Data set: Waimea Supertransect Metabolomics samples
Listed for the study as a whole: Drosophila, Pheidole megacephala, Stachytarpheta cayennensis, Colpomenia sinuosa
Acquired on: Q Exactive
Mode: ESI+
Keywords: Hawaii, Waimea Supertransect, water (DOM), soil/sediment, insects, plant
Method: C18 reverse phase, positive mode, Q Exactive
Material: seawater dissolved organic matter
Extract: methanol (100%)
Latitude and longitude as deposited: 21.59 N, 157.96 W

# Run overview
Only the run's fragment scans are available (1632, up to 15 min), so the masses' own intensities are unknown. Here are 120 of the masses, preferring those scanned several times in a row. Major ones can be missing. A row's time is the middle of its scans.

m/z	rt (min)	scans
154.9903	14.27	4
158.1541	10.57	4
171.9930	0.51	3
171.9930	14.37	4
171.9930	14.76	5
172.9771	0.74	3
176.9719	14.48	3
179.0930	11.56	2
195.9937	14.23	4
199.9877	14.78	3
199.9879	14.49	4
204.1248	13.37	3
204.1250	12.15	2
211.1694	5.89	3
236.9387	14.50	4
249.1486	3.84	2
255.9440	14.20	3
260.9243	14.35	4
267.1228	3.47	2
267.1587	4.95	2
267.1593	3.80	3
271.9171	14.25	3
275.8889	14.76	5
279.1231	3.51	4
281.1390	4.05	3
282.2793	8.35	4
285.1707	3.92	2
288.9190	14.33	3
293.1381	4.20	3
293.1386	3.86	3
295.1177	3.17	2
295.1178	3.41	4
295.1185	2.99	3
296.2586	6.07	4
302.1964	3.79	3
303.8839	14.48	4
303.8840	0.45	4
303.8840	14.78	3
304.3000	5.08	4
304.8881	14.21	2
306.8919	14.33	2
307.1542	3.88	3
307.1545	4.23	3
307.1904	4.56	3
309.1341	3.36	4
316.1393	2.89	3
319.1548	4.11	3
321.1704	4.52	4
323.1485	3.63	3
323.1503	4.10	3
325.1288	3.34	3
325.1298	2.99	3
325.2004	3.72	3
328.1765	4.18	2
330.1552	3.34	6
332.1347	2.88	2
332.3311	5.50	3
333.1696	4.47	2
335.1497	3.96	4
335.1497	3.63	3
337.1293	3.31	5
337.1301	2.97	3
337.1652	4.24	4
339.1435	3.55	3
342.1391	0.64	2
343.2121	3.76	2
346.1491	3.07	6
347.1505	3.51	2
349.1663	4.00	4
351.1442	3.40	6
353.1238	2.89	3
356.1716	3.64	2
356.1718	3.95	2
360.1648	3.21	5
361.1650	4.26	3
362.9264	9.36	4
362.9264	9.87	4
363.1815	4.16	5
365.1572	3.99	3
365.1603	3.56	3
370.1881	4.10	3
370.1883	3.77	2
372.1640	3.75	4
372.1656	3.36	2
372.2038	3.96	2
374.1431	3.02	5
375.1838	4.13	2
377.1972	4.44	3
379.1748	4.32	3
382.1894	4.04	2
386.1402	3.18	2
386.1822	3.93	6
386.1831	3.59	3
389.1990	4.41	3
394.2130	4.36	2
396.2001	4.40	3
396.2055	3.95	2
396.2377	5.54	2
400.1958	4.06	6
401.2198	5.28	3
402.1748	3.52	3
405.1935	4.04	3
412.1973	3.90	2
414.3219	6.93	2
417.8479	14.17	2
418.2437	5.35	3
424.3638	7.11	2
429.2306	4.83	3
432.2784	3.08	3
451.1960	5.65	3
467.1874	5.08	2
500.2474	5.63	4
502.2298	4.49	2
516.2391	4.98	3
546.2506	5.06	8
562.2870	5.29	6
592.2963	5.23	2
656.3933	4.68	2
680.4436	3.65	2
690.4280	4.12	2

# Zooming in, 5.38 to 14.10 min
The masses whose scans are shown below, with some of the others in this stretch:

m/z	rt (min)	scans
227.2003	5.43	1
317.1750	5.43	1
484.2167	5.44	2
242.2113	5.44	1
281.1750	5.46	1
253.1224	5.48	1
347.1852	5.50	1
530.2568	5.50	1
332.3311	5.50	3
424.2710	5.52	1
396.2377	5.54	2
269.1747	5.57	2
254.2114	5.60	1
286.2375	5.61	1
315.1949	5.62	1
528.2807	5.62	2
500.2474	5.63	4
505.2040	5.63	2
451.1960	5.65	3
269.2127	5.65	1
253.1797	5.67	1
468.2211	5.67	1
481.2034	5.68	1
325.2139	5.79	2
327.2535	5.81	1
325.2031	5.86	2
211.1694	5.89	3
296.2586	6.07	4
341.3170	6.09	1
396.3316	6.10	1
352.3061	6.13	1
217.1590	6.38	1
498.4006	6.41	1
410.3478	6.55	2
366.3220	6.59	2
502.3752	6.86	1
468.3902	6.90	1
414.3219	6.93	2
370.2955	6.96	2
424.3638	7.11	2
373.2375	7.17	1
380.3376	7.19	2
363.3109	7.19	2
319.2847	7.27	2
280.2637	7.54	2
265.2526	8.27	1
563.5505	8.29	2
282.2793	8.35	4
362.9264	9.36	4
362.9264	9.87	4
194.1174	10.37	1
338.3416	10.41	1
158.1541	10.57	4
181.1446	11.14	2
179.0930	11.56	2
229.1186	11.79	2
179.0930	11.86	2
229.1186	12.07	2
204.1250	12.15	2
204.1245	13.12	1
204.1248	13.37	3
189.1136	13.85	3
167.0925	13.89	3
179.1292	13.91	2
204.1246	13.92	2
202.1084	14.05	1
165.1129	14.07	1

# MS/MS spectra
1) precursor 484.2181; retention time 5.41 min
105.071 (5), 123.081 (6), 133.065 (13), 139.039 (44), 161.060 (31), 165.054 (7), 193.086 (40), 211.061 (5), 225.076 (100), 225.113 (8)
Tentative formulas, best first: C23H34NO10+ 0.84. The first would be C23H30O10 as [M+NH4]+. If C23H34NO10+: assigned ions: 225.113 C12H17O4+, 225.076 C11H13O5+, 211.061 C10H11O5+, 193.086 C11H13O3+, 161.060 C10H9O2+, 139.039 C7H7O3+, 133.065 C9H9O+, 123.081 C8H11O+, 105.071 C8H9+.

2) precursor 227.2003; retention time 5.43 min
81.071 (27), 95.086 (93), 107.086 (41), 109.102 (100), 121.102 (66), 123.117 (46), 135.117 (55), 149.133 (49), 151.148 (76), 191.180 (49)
Likely formula C14H26O2 ([M+H]+, ion C14H27O2+). (p = 0.98).
Annotated peaks: 191.180 C14H23+ (loss of 2 H2O); 151.148 C11H19+ (loss of C3H8O2); 149.133 C11H17+; 123.117 C9H15+ (loss of C5H12O2); 121.102 C9H13+; 109.102 C8H13+ (loss of C6H14O2); 107.086 C8H11+; 95.086 C7H11+ (loss of C7H16O2); 81.071 C6H9+ (loss of C8H18O2)

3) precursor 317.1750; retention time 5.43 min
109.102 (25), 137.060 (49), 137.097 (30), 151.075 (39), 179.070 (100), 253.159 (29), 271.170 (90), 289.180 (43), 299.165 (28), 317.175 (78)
The ion is C19H25O4+. (p = 0.99).
Annotated peaks: 317.175 C19H25O4+ (precursor); 299.165 C19H23O3+ (loss of H2O); 289.180 C18H25O3+ (loss of CO); 271.170 C18H23O2+ (loss of CH2O2); 253.159 C18H21O+ (loss of CH2O2 + H2O); 179.070 C10H11O3+ (loss of C9H14O); 151.075 C9H11O2+ (loss of C10H14O2); 137.097 C9H13O+ (loss of C10H12O3); 137.060 C8H9O2+ (loss of C11H16O2); 109.102 C8H13+

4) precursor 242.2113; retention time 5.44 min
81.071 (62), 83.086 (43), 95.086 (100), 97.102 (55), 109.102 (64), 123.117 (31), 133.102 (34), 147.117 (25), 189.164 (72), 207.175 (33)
The ion is C14H28NO2+. (p = 1.00).
Annotated peaks: 207.175 C14H23O+ (loss of H2O + NH3); 189.164 C14H21+ (loss of 2 H2O + NH3); 147.117 C11H15+; 133.102 C10H13+; 123.117 C9H15+ (loss of C5H13NO2); 109.102 C8H13+ (loss of C6H15NO2); 97.102 C7H13+ (loss of C7H15NO2); 95.086 C7H11+ (loss of C7H17NO2); 83.086 C6H11+ (loss of C8H17NO2); 81.071 C6H9+ (loss of C8H19NO2)

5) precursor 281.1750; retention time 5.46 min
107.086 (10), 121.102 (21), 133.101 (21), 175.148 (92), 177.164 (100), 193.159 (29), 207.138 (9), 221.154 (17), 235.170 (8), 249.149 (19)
The ion is C16H25O4+. (p = 1.00).
Annotated peaks: 249.149 C15H21O3+ (loss of CH4O); 235.170 C15H23O2+ (loss of CH2O2); 221.154 C14H21O2+ (loss of C2H4O2); 207.138 C13H19O2+ (loss of C3H6O2); 193.159 C13H21O+ (loss of C3H4O3); 177.164 C13H21+ (loss of C3H4O4); 175.148 C13H19+ (loss of C3H6O4); 133.101 C10H13+ (loss of C6H12O4); 121.102 C9H13+ (loss of C7H12O4); 107.086 C8H11+ (loss of C8H14O4)

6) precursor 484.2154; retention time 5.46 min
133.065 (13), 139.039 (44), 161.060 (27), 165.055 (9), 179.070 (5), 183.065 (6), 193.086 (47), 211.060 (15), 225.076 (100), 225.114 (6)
Tentative formulas, best first: C27H34NO5S+ 0.37; C21H35NNaO10+ 0.10.

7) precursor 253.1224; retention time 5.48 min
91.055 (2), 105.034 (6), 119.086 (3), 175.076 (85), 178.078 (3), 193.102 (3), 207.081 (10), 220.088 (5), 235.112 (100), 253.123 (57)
Likely formula C17H16O2 ([M+H]+, ion C17H17O2+). (p = 0.99).
Annotated peaks: 253.123 C17H17O2+ (precursor); 235.112 C17H15O+ (loss of H2O); 207.081 C15H11O+ (loss of C2H6O); 175.076 C11H11O2+ (loss of C6H6); 105.034 C7H5O+ (loss of C10H12O)

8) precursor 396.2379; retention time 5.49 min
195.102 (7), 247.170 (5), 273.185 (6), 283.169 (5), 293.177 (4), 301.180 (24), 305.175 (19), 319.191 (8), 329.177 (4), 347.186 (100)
Likely formula C21H30O6 ([M+NH4]+, ion C21H34NO6+). (p = 0.97).
Annotated peaks: 347.186 C20H27O5+; 319.191 C19H27O4+ (loss of C2H7NO2); 305.175 C18H25O4+ (loss of C3H9NO2); 301.180 C19H25O3+; 293.177 C17H25O4+ (loss of C4H9NO2); 283.169 C19H23O2+; 273.185 C18H25O2+ (loss of C3H9NO4); 247.170 C16H23O2+ (loss of C5H11NO4); 195.102 C11H15O3+

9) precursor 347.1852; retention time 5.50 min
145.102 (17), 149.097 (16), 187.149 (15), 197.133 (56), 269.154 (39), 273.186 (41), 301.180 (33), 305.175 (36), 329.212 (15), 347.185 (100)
The ion is C20H27O5+. (p = 1.00).
Annotated peaks: 347.185 C20H27O5+ (precursor); 305.175 C18H25O4+ (loss of C2H2O); 301.180 C19H25O3+ (loss of CH2O2); 273.186 C18H25O2+ (loss of C2H2O3); 269.154 C18H21O2+ (loss of C2H6O3); 197.133 C15H17+ (loss of C5H10O5); 187.149 C14H19+ (loss of C6H8O5); 149.097 C10H13O+ (loss of C10H14O4); 145.102 C11H13+

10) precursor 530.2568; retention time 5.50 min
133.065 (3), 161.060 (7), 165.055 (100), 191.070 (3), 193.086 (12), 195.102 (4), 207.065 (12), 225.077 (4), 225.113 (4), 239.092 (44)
Tentative formulas, best first: C29H40NO6S+ 0.16.

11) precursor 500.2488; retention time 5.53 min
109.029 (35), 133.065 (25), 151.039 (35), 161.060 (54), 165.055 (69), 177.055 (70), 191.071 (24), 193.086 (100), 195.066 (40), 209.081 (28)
Tentative composition C22H39NNaO10+. Another ion of the same compound would help confirm this. (p = 0.55).
Annotated peaks: 209.081 C11H13O4+; 195.066 C10H11O4+; 193.086 C11H13O3+; 191.071 C11H11O3+; 177.055 C10H9O3+; 165.055 C9H9O3+; 161.060 C10H9O2+; 151.039 C8H7O3+; 133.065 C9H9O+; 109.029 C6H5O2+

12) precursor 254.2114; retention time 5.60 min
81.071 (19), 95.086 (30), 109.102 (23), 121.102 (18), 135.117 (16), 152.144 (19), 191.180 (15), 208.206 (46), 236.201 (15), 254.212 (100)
The ion is C15H28NO2+. (p = 0.99).
Annotated peaks: 254.212 C15H28NO2+ (precursor); 236.201 C15H26NO+ (loss of H2O); 208.206 C14H26N+ (loss of CH2O2); 191.180 C14H23+ (loss of CH5NO2); 152.144 C10H18N+ (loss of C5H10O2); 135.117 C10H15+ (loss of C5H13NO2); 121.102 C9H13+ (loss of C6H15NO2); 109.102 C8H13+ (loss of C7H15NO2); 95.086 C7H11+ (loss of C8H17NO2); 81.071 C6H9+ (loss of C9H19NO2)

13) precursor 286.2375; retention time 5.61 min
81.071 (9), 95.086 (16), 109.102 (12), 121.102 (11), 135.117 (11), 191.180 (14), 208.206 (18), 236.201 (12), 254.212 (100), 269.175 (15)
Likely formula C16H31NO3 ([M+H]+, ion C16H32NO3+). (p = 0.99).
Annotated peaks: 254.212 C15H28NO2+ (loss of CH4O); 236.201 C15H26NO+; 208.206 C14H26N+ (loss of C2H6O3); 191.180 C14H23+; 135.117 C10H15+; 121.102 C9H13+; 109.102 C8H13+ (loss of C8H19NO3); 95.086 C7H11+ (loss of C9H21NO3); 81.071 C6H9+

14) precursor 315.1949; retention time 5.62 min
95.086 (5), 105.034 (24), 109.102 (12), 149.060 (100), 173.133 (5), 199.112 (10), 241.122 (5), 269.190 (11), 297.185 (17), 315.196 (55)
The ion is C20H27O3+. (p = 1.00).
Annotated peaks: 315.196 C20H27O3+ (precursor); 297.185 C20H25O2+ (loss of H2O); 269.190 C19H25O+ (loss of CH2O2); 241.122 C16H17O2+ (loss of C4H10O); 199.112 C14H15O+ (loss of C6H12O2); 173.133 C13H17+ (loss of C7H10O3); 149.060 C9H9O2+ (loss of C11H18O); 109.102 C8H13+; 105.034 C7H5O+; 95.086 C7H11+

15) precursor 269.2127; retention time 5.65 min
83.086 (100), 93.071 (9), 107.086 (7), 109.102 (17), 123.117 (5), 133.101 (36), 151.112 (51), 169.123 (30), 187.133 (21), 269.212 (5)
The ion is C16H29O3+. (p = 0.99).
Annotated peaks: 269.212 C16H29O3+ (precursor); 187.133 C10H19O3+ (loss of C6H10); 169.123 C10H17O2+ (loss of C6H12O); 151.112 C10H15O+ (loss of C6H14O2); 133.101 C10H13+; 123.117 C9H15+ (loss of C7H14O3); 109.102 C8H13+ (loss of C8H16O3); 107.086 C8H11+ (loss of C8H18O3); 93.071 C7H9+ (loss of C9H20O3); 83.086 C6H11+ (loss of C10H18O3)

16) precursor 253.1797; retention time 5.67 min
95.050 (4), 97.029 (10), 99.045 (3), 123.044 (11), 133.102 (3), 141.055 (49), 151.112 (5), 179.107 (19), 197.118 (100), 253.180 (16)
Likely formula C15H24O3 ([M+H]+, ion C15H25O3+). (p = 0.95).
Annotated peaks: 253.180 C15H25O3+ (precursor); 197.118 C11H17O3+ (loss of C4H8); 179.107 C11H15O2+ (loss of C4H10O); 151.112 C10H15O+ (loss of C5H10O2); 141.055 C7H9O3+ (loss of C8H16); 123.044 C7H7O2+ (loss of C8H18O); 97.029 C5H5O2+ (loss of C10H20O); 95.050 C6H7O+ (loss of C9H18O2)

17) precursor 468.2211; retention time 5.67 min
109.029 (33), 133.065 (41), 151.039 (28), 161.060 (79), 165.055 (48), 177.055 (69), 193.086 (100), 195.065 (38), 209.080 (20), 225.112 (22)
Unknown.

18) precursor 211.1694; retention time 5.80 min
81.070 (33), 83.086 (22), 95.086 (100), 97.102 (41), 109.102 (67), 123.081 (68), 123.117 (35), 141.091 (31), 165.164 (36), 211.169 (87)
Likely formula C13H22O2 ([M+H]+, ion C13H23O2+). (p = 0.99).
Annotated peaks: 211.169 C13H23O2+ (precursor); 165.164 C12H21+ (loss of CH2O2); 141.091 C8H13O2+ (loss of C5H10); 123.117 C9H15+ (loss of C4H8O2); 123.081 C8H11O+ (loss of C5H12O); 109.102 C8H13+ (loss of C5H10O2); 97.102 C7H13+ (loss of C6H10O2); 95.086 C7H11+ (loss of C6H12O2); 83.086 C6H11+ (loss of C7H12O2); 81.070 C6H9+ (loss of C7H14O2)

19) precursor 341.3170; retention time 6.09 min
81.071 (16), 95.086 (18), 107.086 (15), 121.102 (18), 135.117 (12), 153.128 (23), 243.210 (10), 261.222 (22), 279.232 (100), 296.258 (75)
Likely formula C20H40N2O2 ([M+H]+, ion C20H41N2O2+). A better scan would help confirm this. (p = 0.72).
Annotated peaks: 296.258 C18H34NO2+ (loss of C2H7N); 153.128 C10H17O+ (loss of C10H24N2O); 135.117 C10H15+; 121.102 C9H13+; 107.086 C8H11+; 95.086 C7H11+; 81.071 C6H9+

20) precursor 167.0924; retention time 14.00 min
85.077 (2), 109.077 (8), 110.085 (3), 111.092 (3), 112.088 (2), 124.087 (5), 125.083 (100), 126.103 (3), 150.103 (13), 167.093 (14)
Likely formula C7H10N4O ([M+H]+, ion C7H11N4O+). (p = 0.91).
Chance of each structure for C7H10N4O [M+H]+: 0.09 CC(=O)Nc1nc(C)nc(C)n1 (in silico); 0.05 CC(=O)Nc1nnc(C)c(C)n1 (in silico); 0.04 N-(4-amino-2-methylpyrimidin-5-yl)acetamide, CC(=O)Nc1cnc(C)nc1N; 0.82 other
Annotated peaks: 167.093 C7H11N4O+ (precursor); 125.083 C5H9N4+ (loss of C2H2O); 124.087 C6H10N3+ (loss of HNCO); 109.077 C6H9N2+ (loss of CH2N2O)

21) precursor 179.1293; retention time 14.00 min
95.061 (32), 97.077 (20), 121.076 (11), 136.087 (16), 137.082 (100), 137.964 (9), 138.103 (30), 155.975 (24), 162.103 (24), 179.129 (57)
The ion is C9H15N4+. (p = 0.99).
Annotated peaks: 179.129 C9H15N4+ (precursor); 162.103 C9H12N3+ (loss of NH3); 138.103 C7H12N3+ (loss of C2H3N); 137.082 C6H9N4+ (loss of C3H6); 136.087 C7H10N3+ (loss of C2H5N); 121.076 C7H9N2+ (loss of C2H6N2); 97.077 C5H9N2+ (loss of C4H6N2); 95.061 C5H7N2+ (loss of C4H8N2)

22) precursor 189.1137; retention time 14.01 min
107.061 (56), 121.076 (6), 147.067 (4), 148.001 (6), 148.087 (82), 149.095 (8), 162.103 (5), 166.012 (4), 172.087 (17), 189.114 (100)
The ion is C10H13N4+. (p = 0.99).
Annotated peaks: 189.114 C10H13N4+ (precursor); 172.087 C10H10N3+ (loss of NH3); 162.103 C9H12N3+ (loss of HCN); 148.087 C8H10N3+ (loss of C2H3N); 147.067 C7H7N4+ (loss of C3H6); 121.076 C7H9N2+ (loss of C3H4N2); 107.061 C6H7N2+ (loss of C4H6N2)

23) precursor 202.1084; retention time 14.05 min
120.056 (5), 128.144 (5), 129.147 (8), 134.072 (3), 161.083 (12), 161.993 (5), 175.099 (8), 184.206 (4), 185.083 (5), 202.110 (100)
The ion is C10H12N5+. (p = 0.99).
Annotated peaks: 202.110 C10H12N5+ (precursor); 185.083 C10H9N4+ (loss of NH3); 175.099 C9H11N4+ (loss of HCN); 161.083 C8H9N4+ (loss of C2H3N); 134.072 C7H8N3+ (loss of C3H4N2); 120.056 C6H6N3+ (loss of C4H6N2)

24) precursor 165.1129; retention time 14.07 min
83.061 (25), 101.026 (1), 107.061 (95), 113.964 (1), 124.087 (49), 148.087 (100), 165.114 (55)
The ion is C8H13N4+. (p = 1.00).
Annotated peaks: 165.114 C8H13N4+ (precursor); 148.087 C8H10N3+ (loss of NH3); 124.087 C6H10N3+ (loss of C2H3N); 107.061 C6H7N2+ (loss of C2H6N2); 83.061 C4H7N2+ (loss of C4H6N2)

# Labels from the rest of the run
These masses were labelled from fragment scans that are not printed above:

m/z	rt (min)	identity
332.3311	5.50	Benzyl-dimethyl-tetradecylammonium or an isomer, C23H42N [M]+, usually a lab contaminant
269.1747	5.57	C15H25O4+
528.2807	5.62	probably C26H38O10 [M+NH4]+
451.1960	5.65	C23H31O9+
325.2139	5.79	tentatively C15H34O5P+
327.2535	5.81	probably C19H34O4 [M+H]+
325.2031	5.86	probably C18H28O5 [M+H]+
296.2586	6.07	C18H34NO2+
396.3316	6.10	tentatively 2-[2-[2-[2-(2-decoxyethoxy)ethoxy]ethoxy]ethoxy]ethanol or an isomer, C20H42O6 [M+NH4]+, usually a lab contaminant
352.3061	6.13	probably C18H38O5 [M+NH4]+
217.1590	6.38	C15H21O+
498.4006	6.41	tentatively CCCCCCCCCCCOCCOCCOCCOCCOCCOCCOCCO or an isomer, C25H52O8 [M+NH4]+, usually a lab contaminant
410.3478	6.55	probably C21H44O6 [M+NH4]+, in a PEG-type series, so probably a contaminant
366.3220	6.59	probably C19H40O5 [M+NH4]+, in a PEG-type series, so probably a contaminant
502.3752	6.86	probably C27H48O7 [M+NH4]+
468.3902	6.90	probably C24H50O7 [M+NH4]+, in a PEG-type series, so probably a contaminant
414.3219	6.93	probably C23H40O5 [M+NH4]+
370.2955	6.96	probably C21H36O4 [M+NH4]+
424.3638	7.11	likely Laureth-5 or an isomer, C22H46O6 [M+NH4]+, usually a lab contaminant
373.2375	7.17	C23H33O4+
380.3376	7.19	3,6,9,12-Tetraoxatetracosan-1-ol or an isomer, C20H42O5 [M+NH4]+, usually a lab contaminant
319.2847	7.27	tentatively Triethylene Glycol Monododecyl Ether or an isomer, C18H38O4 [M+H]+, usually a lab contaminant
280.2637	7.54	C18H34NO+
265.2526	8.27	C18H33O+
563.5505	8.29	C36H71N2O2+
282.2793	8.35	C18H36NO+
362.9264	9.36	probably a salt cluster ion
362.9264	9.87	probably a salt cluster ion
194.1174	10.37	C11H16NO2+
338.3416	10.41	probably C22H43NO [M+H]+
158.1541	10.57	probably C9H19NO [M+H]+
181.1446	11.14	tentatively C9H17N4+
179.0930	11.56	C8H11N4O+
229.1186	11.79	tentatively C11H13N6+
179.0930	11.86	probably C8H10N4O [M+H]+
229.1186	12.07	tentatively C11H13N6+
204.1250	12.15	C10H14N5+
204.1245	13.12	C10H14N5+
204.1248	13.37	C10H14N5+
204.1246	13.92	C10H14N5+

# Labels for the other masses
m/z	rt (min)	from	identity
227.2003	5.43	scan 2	probably C14H26O2 [M+H]+
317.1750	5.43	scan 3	C19H25O4+
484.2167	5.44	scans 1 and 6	no label
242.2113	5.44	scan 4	C14H28NO2+
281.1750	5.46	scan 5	C16H25O4+
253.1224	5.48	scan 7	probably C17H16O2 [M+H]+
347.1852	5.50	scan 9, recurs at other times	C20H27O5+ (perhaps background, or a peak's tail)
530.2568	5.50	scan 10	no label
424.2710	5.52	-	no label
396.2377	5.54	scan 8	probably C21H30O6 [M+NH4]+
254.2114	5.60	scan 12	C15H28NO2+
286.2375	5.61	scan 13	probably C16H31NO3 [M+H]+
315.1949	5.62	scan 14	C20H27O3+
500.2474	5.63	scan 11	tentatively C22H39NNaO10+
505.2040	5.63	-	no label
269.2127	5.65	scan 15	C16H29O3+
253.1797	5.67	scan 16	probably C15H24O3 [M+H]+
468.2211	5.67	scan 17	no label
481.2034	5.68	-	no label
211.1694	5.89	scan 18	probably C13H22O2 [M+H]+
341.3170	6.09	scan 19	probably C20H40N2O2 [M+H]+
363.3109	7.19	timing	probably [M+H]+ of the molecule that gives 380.3376 (3,6,9,12-Tetraoxatetracosan-1-ol or an isomer), usually a lab contaminant
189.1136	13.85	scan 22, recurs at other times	C10H13N4+ (perhaps background, or a peak's tail)
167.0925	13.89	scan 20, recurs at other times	probably C7H10N4O [M+H]+ (perhaps background, or a peak's tail)
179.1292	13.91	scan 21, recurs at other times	C9H15N4+ (perhaps background, or a peak's tail)
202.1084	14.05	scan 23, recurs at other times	C10H12N5+ (perhaps background, or a peak's tail)
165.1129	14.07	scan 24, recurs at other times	C8H13N4+ (perhaps background, or a peak's tail)

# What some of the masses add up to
- At 7.19 min, 2 masses probably come from one molecule, 3,6,9,12-Tetraoxatetracosan-1-ol or an isomer (C20H42O5), usually a lab contaminant: 380.3376 [M+NH4]+ and 363.3109 [M+H]+.